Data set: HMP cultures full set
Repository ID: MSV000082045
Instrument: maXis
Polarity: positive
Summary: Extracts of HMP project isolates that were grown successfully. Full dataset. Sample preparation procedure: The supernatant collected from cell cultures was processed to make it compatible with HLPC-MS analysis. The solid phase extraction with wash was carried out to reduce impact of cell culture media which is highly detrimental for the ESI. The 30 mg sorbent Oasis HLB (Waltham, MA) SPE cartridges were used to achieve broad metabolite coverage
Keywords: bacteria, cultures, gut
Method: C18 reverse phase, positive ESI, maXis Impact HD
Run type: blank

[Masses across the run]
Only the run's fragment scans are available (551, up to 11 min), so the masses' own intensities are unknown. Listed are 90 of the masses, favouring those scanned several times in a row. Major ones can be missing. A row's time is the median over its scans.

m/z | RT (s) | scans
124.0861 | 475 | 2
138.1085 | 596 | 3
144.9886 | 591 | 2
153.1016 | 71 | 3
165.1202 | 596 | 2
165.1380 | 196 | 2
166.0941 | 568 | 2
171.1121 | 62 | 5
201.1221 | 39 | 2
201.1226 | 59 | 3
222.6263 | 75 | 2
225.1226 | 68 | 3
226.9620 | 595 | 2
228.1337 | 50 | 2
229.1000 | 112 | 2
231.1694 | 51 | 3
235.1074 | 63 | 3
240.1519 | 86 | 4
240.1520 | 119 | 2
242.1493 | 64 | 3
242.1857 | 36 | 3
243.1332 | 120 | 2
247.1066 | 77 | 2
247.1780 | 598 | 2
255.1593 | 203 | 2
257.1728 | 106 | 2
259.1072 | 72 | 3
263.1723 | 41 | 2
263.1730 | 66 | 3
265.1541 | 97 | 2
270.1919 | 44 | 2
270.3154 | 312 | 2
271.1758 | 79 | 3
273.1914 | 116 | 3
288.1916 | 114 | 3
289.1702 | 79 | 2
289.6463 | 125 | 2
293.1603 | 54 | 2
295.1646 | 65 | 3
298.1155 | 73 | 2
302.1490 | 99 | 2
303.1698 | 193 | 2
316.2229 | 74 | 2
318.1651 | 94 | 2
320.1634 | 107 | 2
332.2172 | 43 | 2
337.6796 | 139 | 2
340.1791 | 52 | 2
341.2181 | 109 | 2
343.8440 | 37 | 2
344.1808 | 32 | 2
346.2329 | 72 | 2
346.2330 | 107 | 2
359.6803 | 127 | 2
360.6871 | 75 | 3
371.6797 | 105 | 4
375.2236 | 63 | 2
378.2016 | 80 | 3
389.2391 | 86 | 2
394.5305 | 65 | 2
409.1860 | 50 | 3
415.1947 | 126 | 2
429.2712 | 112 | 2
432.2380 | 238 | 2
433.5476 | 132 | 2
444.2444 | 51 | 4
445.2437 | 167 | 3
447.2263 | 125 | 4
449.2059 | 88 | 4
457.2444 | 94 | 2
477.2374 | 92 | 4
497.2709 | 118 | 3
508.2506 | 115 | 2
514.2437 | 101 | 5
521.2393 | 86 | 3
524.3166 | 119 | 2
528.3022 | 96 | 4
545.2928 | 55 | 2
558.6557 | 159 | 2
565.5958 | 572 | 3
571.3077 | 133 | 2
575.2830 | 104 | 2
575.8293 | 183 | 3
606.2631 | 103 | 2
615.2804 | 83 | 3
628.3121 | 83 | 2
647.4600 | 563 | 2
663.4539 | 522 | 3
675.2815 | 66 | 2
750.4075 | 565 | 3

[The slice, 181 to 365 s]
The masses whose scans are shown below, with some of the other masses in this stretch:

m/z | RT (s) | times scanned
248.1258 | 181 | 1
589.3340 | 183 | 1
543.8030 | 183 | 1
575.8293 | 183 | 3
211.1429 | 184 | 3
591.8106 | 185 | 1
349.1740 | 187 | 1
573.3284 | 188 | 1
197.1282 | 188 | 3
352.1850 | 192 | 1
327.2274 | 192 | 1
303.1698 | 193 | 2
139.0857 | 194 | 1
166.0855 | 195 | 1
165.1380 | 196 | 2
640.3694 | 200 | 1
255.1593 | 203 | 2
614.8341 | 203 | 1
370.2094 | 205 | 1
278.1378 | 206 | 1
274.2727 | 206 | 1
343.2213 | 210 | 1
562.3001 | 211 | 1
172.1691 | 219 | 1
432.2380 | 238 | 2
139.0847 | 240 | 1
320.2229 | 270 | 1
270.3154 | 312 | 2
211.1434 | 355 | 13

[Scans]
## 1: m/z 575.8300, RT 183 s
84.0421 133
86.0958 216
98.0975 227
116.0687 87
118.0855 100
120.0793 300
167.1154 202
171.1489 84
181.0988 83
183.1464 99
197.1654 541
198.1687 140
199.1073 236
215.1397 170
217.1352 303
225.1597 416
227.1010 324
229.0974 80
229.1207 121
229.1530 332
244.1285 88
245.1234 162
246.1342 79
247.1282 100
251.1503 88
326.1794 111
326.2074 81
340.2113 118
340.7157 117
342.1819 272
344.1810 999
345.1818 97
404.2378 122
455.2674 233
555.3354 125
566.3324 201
By mass alone: 118.0855 C5H12NO2+, 86.0958 C5H12N+. No confident formula. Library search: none.

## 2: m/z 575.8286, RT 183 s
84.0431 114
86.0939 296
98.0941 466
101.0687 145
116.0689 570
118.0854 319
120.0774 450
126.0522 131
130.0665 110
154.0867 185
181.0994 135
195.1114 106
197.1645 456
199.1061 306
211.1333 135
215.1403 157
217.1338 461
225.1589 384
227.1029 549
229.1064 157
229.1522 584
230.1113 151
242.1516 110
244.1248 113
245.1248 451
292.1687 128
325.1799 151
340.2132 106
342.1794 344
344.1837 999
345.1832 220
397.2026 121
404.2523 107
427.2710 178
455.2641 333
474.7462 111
By mass alone: 154.0867 C8H12NO2+, 118.0854 C5H12NO2+. No confident formula. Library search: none.

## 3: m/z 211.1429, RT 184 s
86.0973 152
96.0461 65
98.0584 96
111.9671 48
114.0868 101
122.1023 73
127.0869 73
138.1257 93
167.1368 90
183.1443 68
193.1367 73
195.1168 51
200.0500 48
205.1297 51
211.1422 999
[M+H]+ of C11H18N2O2; a weak lead is Cyclo(proline-leucine), CC(C)CC1NC(=O)C2CCCN2C1=O or something close to it.

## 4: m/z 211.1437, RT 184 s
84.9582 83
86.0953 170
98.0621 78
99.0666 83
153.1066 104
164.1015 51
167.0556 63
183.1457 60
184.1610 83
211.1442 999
Likely formula C11H18N2O2 ([M+H]+, ion C11H19N2O2+).

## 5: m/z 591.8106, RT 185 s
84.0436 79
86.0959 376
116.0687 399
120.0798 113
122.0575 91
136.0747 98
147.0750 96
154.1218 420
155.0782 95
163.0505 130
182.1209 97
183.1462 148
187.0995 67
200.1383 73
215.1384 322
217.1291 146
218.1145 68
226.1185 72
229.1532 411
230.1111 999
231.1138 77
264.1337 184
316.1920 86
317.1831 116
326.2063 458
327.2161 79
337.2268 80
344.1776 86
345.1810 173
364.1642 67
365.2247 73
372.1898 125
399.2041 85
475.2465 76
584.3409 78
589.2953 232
By mass alone: 147.0750 C5H11N2O3+, 86.0959 C5H12N+. No confident formula. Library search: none.

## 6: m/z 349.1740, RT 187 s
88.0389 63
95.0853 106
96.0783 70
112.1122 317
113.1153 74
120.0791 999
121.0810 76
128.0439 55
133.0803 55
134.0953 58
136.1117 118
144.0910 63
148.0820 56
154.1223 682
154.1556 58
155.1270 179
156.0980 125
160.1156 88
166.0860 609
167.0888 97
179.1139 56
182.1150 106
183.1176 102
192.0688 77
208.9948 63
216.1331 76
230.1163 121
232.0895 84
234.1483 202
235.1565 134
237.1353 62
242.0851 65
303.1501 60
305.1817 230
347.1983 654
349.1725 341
Likely formula C18H24N2O5 ([M+H]+, ion C18H25N2O5+). Likely class: Carboxylic acids and derivatives. This scan alone may not settle the call.
Peak formulas, by exact mass:
- 88.0389 C3H6NO2+
- 95.0853 C7H11+
- 112.1122 C7H14N+
- 134.0953 C9H12N+
- 136.1117 C9H14N+
- 154.1223 C9H16NO+
- 166.0860 C9H12NO2+
- 183.1176 C14H15+
- 230.1163 C14H16NO2+
- 234.1483 C14H20NO2+
- 235.1565 C14H21NO2+•
- 349.1725 C18H25N2O5+ (precursor)

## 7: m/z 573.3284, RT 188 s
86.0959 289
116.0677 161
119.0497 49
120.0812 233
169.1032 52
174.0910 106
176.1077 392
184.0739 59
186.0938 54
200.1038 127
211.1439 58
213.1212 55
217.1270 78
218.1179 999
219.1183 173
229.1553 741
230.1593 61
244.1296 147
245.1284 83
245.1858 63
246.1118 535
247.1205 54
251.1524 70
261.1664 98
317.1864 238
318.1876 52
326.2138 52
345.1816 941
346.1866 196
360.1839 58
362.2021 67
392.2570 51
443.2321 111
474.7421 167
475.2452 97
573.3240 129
By mass alone: 120.0812 C8H10N+, 86.0959 C5H12N+. No confident formula. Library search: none.

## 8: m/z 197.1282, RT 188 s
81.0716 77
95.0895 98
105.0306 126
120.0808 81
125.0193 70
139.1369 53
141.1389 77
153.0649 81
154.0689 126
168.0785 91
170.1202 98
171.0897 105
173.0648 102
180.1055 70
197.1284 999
Likely formula C10H16N2O2 ([M+H]+, ion C10H17N2O2+).

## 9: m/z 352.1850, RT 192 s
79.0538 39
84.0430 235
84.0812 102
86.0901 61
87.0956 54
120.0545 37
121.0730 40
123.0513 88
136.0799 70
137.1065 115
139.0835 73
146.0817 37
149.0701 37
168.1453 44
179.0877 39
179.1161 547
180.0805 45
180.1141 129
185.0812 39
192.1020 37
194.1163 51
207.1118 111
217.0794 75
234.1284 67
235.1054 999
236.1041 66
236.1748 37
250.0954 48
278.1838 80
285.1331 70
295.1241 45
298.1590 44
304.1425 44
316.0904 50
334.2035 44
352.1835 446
By mass alone: 137.1065 C8H13N2+, 84.0812 C5H10N+. No confident formula. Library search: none.

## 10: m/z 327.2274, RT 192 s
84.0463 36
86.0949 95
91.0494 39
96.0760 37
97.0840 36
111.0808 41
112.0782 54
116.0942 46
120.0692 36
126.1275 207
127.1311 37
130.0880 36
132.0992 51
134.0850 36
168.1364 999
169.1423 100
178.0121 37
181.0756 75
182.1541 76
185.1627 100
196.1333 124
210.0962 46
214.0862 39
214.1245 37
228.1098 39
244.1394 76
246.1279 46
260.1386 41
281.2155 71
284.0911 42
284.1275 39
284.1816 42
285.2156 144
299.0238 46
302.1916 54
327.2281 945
Likely formula C17H30N2O4 ([M+H]+, ion C17H31N2O4+).

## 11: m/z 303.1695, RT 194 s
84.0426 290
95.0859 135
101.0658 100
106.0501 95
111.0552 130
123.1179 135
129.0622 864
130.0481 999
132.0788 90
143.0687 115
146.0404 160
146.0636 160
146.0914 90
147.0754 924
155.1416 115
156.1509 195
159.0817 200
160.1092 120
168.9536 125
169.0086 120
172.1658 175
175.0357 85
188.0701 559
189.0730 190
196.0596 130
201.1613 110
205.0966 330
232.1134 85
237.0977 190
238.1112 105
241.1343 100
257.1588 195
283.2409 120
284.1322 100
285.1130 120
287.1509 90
Tentative composition C17H23N2O3+. Some main peaks are unassigned, so the spectrum may be mixed.

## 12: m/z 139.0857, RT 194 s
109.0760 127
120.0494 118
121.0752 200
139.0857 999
Likely formula C7H10N2O ([M+H]+, ion C7H11N2O+).
Peak formulas, by exact mass:
- 109.0760 C6H9N2+
- 121.0752 C7H9N2+
- 139.0857 C7H11N2O+ (precursor)
Ranked candidates for C7H10N2O [M+H]+:
- (3-amino-5-methyl-4-pyridinyl)methanol, Cc1cncc(N)c1CO 26%
- 3-(2-methyl-1H-imidazol-5-yl)prop-2-en-1-ol, Cc1ncc(C=CCO)[nH]1 3%
- none of these 71%

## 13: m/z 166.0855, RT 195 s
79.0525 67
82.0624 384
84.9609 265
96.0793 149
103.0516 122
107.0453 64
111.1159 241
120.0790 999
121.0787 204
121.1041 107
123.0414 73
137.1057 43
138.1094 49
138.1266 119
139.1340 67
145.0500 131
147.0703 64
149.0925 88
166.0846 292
Likely formula C9H11NO2 ([M+H]+, ion C9H12NO2+). Some main peaks are unassigned, so the spectrum may be mixed.

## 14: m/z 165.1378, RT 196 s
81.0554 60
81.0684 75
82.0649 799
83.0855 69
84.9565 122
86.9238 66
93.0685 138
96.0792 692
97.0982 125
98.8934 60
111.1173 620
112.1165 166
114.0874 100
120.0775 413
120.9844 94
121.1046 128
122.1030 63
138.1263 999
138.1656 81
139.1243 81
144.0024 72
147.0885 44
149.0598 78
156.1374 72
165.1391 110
Likely formula C10H16N2 ([M+H]+, ion C10H17N2+). This scan alone may not settle the call.
Peak formulas, by exact mass:
- 81.0684 C6H9+
- 82.0649 C5H8N+
- 83.0855 C6H11+
- 93.0685 C7H9+
- 111.1173 C8H15+
- 138.1263 C9H16N+
- 165.1391 C10H17N2+ (precursor)
Ranked candidates for C10H16N2 [M+H]+:
- 2,5-diisocyano-2,4-dimethylhexane, [C-]#[N+]C(C)C(C)CC(C)(C)[N+]#[C-] 13%
- 1-azabicyclo[4.3.1]decane-8-carbonitrile, N#CC1CC2CCCCN(C1)C2 5%
- none of these 82%

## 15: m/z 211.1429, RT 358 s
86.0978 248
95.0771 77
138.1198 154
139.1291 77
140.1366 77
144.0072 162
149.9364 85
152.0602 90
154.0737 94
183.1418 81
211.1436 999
Composition C11H19N2O2+; not identified further. This scan alone may not settle the call.

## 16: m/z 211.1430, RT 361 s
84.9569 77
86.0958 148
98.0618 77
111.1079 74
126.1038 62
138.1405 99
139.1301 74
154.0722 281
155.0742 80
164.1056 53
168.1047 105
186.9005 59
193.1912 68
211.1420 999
[M+H]+ of C11H18N2O2; a weak lead is Cyclo(proline-leucine), CC(C)CC1NC(=O)C2CCCN2C1=O or something close to it. Likely class: Carboxylic acids and derivatives. This scan alone may not settle the call.
Peak formulas, by exact mass:
- 86.0958 C5H12N+
- 154.0722 C7H10N2O2+•
- 164.1056 C10H14NO+
- 211.1420 C11H19N2O2+ (precursor)
Ranked candidates for C11H18N2O2 [M+H]+:
- Cyclo(proline-leucine), CC(C)CC1NC(=O)C2CCCN2C1=O 39%
- CCCCC1NC(=O)C2CCCN2C1=O 12%
- none of these 49%

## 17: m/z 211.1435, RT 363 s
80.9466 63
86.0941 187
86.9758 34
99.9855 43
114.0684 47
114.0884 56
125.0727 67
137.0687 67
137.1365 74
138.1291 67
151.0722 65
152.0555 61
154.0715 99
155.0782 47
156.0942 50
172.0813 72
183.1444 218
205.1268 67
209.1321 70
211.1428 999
Composition C11H19N2O2+; not identified further.

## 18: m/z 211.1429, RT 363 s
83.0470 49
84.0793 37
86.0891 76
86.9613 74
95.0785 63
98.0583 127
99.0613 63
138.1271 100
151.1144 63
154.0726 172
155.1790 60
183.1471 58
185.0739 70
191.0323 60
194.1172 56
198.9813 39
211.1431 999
[M+H]+ of C11H18N2O2; a weak lead is Cyclo(proline-leucine), CC(C)CC1NC(=O)C2CCCN2C1=O or something close to it.

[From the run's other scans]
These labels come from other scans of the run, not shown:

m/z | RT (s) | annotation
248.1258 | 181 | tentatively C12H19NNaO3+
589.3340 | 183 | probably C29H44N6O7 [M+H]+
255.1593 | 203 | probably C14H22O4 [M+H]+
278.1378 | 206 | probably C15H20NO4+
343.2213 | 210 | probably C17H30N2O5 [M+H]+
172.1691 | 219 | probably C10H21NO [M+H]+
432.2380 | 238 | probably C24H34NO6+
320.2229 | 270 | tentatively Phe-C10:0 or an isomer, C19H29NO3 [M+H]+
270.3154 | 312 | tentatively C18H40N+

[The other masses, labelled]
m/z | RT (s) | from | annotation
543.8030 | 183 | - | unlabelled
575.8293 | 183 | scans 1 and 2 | unlabelled
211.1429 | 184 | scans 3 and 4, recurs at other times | tentatively Cyclo(proline-leucine) or an isomer, C11H18N2O2 [M+H]+ (perhaps background, or a peak's tail)
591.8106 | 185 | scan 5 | unlabelled
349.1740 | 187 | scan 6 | probably C18H24N2O5 [M+H]+
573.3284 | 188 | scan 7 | unlabelled
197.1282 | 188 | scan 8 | probably C10H16N2O2 [M+H]+
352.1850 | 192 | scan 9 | unlabelled
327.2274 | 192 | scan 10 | probably C17H30N2O4 [M+H]+
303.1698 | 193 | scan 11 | tentatively C17H23N2O3+ (the spectrum may be mixed)
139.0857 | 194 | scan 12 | probably C7H10N2O [M+H]+
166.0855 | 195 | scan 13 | probably C9H11NO2 [M+H]+ (the spectrum may be mixed)
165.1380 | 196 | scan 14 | probably C10H16N2 [M+H]+
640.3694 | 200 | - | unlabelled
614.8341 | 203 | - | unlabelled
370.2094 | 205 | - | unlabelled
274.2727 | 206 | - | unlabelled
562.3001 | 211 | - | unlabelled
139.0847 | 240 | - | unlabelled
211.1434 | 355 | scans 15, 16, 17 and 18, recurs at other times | tentatively Cyclo(proline-leucine) or an isomer, C11H18N2O2 [M+H]+ (perhaps background, or a peak's tail)